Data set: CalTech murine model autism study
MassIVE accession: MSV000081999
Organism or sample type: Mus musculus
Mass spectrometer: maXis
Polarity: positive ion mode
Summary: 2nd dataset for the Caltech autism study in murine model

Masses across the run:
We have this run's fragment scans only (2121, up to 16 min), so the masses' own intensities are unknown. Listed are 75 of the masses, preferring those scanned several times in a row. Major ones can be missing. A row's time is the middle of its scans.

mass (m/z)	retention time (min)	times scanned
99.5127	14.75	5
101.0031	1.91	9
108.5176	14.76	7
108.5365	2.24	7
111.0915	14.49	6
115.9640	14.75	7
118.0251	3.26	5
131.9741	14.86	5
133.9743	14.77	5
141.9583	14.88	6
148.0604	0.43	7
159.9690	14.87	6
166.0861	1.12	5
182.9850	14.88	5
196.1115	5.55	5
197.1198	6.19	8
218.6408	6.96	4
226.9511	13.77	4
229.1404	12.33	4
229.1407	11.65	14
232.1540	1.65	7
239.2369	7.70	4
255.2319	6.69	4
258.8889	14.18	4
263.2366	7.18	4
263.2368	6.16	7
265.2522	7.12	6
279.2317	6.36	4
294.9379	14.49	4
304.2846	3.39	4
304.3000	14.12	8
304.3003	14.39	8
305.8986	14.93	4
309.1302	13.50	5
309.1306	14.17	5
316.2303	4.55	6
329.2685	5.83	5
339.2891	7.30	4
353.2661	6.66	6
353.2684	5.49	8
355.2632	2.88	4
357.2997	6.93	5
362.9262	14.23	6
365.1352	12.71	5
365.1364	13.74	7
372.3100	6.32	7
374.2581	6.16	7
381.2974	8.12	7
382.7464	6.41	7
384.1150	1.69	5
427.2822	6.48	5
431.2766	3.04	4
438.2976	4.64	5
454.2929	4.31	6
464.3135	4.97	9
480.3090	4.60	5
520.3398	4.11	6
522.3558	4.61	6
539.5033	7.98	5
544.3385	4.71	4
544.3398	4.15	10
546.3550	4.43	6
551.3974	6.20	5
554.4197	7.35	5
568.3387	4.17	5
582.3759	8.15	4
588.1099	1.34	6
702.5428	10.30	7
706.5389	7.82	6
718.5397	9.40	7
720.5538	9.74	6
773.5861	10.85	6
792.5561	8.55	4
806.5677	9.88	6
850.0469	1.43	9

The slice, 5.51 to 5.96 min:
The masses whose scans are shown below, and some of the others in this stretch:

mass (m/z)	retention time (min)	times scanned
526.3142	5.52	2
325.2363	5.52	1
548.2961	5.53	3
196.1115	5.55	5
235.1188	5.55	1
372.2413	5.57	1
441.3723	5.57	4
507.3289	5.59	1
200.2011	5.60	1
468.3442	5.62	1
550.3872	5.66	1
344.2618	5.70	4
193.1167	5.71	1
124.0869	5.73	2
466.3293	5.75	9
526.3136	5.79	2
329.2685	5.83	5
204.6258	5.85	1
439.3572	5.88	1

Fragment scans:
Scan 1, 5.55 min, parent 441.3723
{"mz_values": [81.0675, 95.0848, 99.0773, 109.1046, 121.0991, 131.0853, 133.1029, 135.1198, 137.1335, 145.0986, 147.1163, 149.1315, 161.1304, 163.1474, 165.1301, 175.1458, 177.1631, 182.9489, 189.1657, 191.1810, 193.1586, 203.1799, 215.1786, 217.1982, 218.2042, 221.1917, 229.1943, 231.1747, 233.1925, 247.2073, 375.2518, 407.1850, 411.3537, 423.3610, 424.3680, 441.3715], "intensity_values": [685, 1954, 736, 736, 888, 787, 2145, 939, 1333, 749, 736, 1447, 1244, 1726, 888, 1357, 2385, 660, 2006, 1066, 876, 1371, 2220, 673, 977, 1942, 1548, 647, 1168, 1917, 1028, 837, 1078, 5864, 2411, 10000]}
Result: Composition C30H49O2+; not identified further. (p = 1.00).
Fragment ions:
441.3715 = precursor
424.3680 = C30H48O+•
423.3610 = C30H47O+
247.2073 = C17H27O+
231.1747 = C16H23O+
229.1943 = C17H25+
221.1917 = C15H25O+
218.2042 = C16H26+•
215.1786 = C16H23+
203.1799 = C15H23+
193.1586 = C13H21O+
191.1810 = C14H23+
177.1631 = C13H21+
163.1474 = C12H19+
149.1315 = C11H17+
147.1163 = C11H15+
137.1335 = C10H17+
131.0853 = C10H11+
95.0848 = C7H11+
Chance of each structure:
Soyaspongenol C, CC1(C)C=CC2(C)CCC3(C)C(=CCC4C5(C)CCC(O)C(C)(CO)C5CCC43C)C2C1 as [M+H]+ 0.22
allobetulone, CC1(C)CCC23CCC4(C)C(CCC5C6(C)CCC(=O)C(C)(C)C6CCC54C)C2C1OC3 as [M+H]+ 0.10
soyasapogenol B, CC1(C)CC(O)C2(C)CCC3(C)C(=CCC4C5(C)CCC(O)C(C)(CO)C5CCC43C)C2C1 as [M+H-H2O]+ 0.07
Karounidiol, CC1(CO)CCC2(C)CCC3(C)C4=CCC5C(C)(CCC(O)C5(C)C)C4=CCC3(C)C2C1 as [M+H]+ 0.05
none of these 0.56

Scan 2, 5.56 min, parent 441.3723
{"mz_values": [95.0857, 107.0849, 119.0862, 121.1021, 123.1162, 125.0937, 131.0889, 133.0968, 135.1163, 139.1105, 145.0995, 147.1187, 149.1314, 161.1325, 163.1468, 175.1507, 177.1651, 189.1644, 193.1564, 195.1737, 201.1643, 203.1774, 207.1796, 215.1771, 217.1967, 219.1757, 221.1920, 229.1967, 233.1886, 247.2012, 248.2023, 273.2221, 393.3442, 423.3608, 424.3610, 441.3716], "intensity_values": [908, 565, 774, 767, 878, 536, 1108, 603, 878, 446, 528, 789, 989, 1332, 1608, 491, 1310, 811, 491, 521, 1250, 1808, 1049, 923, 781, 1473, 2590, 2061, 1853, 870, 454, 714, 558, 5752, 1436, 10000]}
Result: Composition C30H49O2+; not identified further. (p = 1.00).
Fragment ions:
441.3716 = precursor
423.3608 = C30H47O+
273.2221 = C19H29O+
233.1886 = C16H25O+
229.1967 = C17H25+
219.1757 = C15H23O+
217.1967 = C16H25+
201.1643 = C15H21+
195.1737 = C13H23O+
189.1644 = C14H21+
177.1651 = C13H21+
161.1325 = C12H17+
149.1314 = C11H17+
139.1105 = C9H15O+
135.1163 = C10H15+
123.1162 = C9H15+
121.1021 = C9H13+
119.0862 = C9H11+
107.0849 = C8H11+
95.0857 = C7H11+

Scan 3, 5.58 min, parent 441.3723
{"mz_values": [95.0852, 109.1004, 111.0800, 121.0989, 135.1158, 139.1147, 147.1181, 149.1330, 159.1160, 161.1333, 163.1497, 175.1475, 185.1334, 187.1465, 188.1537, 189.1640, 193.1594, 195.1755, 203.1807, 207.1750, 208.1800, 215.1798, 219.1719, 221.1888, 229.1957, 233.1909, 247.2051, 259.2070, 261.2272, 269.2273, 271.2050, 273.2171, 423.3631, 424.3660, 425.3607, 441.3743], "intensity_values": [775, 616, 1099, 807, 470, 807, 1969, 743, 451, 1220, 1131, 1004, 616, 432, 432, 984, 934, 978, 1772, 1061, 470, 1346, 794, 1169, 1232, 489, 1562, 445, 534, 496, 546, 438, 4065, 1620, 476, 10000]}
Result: Composition C30H49O2+; not identified further. (p = 1.00).
Fragment ions:
441.3743 = precursor
423.3631 = C30H47O+
271.2050 = C19H27O+
269.2273 = C20H29+
259.2070 = C18H27O+
247.2051 = C17H27O+
233.1909 = C16H25O+
229.1957 = C17H25+
221.1888 = C15H25O+
215.1798 = C16H23+
207.1750 = C14H23O+
203.1807 = C15H23+
195.1755 = C13H23O+
193.1594 = C13H21O+
189.1640 = C14H21+
185.1334 = C14H17+
175.1475 = C13H19+
161.1333 = C12H17+
159.1160 = C12H15+
149.1330 = C11H17+
147.1181 = C11H15+
135.1158 = C10H15+
111.0800 = C7H11O+
109.1004 = C8H13+
95.0852 = C7H11+

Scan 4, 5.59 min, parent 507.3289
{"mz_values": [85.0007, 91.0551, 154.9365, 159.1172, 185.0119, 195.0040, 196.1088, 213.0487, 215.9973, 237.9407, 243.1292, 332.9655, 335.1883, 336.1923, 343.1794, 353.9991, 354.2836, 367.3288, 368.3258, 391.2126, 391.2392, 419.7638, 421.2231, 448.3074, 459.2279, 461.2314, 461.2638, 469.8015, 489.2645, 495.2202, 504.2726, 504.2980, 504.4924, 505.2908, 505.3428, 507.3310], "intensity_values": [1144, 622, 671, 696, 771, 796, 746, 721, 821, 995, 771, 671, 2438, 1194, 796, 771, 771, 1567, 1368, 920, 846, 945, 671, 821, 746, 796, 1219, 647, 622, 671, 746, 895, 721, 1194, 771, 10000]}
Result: By mass alone: 159.1172 C12H15+, 91.0551 C7H7+. No formula scored well. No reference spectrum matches.

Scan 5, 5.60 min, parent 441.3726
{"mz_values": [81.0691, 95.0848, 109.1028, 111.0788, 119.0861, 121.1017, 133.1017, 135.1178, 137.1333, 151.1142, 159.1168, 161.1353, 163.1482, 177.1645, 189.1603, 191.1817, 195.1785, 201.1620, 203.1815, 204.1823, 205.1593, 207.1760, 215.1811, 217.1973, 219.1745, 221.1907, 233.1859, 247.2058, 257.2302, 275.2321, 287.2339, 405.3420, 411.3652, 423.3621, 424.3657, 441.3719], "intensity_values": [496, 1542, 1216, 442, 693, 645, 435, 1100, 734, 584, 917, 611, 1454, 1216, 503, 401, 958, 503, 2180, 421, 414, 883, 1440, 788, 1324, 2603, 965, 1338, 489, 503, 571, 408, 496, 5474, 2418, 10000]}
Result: Composition C30H49O2+; not identified further. (p = 1.00). Class: Prenol lipids.
Fragment ions:
441.3719 = precursor
423.3621 = C30H47O+
411.3652 = C29H47O+
247.2058 = C17H27O+
221.1907 = C15H25O+
219.1745 = C15H23O+
215.1811 = C16H23+
207.1760 = C14H23O+
205.1593 = C14H21O+
177.1645 = C13H21+
163.1482 = C12H19+
159.1168 = C12H15+
137.1333 = C10H17+
135.1178 = C10H15+
133.1017 = C10H13+
121.1017 = C9H13+
119.0861 = C9H11+
95.0848 = C7H11+
81.0691 = C6H9+

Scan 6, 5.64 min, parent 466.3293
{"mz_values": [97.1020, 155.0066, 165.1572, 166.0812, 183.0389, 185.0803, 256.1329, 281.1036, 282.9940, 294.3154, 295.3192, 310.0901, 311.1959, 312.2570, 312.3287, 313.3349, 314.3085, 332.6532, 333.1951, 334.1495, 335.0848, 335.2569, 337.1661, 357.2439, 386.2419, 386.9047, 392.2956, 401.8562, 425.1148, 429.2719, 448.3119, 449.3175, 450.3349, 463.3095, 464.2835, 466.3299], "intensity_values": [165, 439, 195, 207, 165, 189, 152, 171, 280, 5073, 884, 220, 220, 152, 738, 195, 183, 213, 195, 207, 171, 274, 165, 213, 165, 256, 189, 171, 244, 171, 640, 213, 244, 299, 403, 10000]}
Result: Probably LPE O-18:1, C23H48NO6P, as [M+H]+. (p = 0.75).
Fragment ions:
466.3299 = precursor
335.2569 = C21H35O3+
312.3287 = C20H42NO+
311.1959 = C14H32O5P+
294.3154 = C20H40N+

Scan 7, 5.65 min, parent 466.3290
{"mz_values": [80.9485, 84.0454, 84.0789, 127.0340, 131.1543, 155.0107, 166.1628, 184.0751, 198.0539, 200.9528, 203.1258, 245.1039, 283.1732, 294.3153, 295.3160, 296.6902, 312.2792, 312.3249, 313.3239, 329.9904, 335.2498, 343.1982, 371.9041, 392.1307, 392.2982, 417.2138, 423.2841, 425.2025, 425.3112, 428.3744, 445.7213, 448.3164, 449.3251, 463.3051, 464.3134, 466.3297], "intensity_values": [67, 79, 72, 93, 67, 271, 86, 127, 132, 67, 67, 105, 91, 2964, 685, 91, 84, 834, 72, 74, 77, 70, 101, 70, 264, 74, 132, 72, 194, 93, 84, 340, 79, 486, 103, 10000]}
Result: Likely formula C23H48NO6P ([M+H]+, ion C23H49NO6P+). (p = 0.93). Class: Glycerophospholipids.
Fragment ions:
466.3297 = precursor
448.3164 = C23H47NO5P+
423.2841 = C21H44O6P+
312.3249 = C20H42NO+
294.3153 = C20H40N+
155.0107 = C3H8O5P+
Chance of each structure for C23H48NO6P [M+H]+:
CCCCCCCCC=CCCCCCCCCNCCOP(=O)(O)OCC(O)CO (in silico) 0.09
none of these 0.91

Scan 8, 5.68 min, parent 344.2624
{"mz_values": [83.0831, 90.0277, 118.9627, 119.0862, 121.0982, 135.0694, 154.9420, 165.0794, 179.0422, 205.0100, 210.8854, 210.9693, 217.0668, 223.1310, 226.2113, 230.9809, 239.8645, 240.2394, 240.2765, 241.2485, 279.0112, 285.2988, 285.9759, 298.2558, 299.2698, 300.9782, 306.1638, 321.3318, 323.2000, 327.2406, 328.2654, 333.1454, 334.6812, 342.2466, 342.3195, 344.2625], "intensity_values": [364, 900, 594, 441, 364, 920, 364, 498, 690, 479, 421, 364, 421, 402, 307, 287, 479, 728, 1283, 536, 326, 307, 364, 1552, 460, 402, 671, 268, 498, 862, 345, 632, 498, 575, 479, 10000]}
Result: Losses from the precursor: CH2O2 to 298.2558. By mass alone: 119.0862 C9H11+. No formula scored well. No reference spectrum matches.

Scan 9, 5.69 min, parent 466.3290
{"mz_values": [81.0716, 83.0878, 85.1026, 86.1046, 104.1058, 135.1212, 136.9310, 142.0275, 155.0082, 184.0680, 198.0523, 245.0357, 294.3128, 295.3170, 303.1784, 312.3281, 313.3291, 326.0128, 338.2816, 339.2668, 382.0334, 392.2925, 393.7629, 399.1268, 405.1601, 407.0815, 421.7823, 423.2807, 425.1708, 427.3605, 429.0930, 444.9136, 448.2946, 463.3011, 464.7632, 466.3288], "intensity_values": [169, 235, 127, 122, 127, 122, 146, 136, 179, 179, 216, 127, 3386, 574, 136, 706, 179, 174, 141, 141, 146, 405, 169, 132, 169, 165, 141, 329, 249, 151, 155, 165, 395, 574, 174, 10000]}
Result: Composition C23H49NO6P+; not identified further. This scan alone may not settle the call.

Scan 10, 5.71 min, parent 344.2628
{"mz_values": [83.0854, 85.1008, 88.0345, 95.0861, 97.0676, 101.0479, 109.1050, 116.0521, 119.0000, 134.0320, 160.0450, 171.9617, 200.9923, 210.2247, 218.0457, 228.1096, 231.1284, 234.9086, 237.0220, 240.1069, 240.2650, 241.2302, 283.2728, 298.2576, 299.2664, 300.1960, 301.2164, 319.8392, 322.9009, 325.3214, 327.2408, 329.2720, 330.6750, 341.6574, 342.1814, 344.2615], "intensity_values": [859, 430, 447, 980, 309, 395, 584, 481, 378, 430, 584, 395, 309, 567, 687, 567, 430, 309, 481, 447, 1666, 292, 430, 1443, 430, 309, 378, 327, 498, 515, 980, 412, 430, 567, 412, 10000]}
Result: Losses from the precursor: CH2O2 to 298.2576. By mass alone: 95.0861 C7H11+, 85.1008 C6H13+, 83.0854 C6H11+. No formula scored well. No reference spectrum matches.

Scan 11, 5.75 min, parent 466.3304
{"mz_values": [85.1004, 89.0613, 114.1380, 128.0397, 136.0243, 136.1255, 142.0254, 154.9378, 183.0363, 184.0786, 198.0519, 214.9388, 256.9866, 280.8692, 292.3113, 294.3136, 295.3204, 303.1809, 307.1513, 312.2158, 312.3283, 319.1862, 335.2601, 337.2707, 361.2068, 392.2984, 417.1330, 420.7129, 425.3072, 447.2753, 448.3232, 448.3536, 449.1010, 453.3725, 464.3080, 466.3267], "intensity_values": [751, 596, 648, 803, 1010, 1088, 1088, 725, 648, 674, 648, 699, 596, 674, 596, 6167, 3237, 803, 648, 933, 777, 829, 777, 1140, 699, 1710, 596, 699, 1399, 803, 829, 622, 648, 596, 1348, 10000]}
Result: Ion formula probably C23H49NO6P+.

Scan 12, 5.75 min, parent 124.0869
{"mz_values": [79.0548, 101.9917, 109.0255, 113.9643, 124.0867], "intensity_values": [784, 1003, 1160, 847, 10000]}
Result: Likely formula C6H9N3 ([M+H]+, ion C6H10N3+).

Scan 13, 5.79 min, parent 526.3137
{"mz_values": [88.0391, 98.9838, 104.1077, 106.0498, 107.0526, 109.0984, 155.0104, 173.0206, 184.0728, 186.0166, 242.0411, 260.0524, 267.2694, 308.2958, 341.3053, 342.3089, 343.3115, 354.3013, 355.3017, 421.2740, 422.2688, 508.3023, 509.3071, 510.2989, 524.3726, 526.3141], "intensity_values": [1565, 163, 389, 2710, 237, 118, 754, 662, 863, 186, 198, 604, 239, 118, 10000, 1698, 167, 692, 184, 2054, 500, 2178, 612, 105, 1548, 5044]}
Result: [M+H]+ of LPS 18:0, C24H48NO9P. (p = 0.95).
Fragment ions:
526.3141 = precursor
508.3023 = C24H47NO8P+
422.2688 = C20H41NO6P+
421.2740 = C21H42O6P+
354.3013 = C21H40NO3+
341.3053 = C21H41O3+
260.0524 = C6H15NO8P+
184.0728 = C5H15NO4P+
173.0206 = C3H10O6P+
155.0104 = C3H8O5P+
106.0498 = C3H8NO3+
88.0391 = C3H6NO2+

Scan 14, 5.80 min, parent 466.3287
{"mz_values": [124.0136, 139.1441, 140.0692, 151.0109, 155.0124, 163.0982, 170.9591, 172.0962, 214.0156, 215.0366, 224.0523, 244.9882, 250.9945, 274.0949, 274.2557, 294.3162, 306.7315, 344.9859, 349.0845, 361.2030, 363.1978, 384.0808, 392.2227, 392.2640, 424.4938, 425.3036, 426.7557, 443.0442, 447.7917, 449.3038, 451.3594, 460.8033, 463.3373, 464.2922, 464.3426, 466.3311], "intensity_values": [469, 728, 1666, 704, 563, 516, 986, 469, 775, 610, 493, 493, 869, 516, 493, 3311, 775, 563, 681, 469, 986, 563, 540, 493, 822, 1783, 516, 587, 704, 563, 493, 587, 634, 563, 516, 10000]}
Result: Ion formula probably C23H49NO6P+.

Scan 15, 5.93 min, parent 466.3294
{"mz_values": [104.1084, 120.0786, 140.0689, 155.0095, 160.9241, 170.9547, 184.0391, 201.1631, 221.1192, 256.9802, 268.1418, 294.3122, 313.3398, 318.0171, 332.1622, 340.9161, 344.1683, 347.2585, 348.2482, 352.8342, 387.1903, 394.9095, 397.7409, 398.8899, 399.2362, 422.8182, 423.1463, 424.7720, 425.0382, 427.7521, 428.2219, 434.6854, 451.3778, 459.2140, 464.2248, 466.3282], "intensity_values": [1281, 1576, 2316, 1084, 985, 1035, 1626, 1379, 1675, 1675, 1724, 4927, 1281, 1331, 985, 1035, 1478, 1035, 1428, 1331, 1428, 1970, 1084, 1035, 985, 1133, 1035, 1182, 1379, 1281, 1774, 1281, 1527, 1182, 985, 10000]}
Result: Ion formula probably C23H49NO6P+. This scan alone may not settle the call.

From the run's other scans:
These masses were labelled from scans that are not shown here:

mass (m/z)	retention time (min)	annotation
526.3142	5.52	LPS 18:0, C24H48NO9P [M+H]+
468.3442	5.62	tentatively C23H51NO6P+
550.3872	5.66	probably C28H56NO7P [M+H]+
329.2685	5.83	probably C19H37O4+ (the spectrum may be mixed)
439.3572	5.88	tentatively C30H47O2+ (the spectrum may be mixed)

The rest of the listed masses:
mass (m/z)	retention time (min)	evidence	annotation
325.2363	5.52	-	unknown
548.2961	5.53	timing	probably [M+Na]+ of the molecule that gives 526.3142 (LPS 18:0)
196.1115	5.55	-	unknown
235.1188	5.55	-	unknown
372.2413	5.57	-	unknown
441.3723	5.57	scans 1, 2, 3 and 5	C30H49O2+
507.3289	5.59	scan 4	unknown
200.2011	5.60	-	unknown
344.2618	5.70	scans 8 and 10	unknown
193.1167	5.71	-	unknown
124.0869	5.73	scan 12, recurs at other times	probably C6H9N3 [M+H]+ (perhaps background, or a peak's tail)
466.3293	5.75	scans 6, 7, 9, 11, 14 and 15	likely LPE O-18:1, C23H48NO6P [M+H]+
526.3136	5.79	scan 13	LPS 18:0, C24H48NO9P [M+H]+
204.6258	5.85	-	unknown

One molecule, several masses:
- At 5.52 min, 2 masses probably come from one molecule, LPS 18:0 (C24H48NO9P): 526.3142 [M+H]+ and 548.2961 [M+Na]+.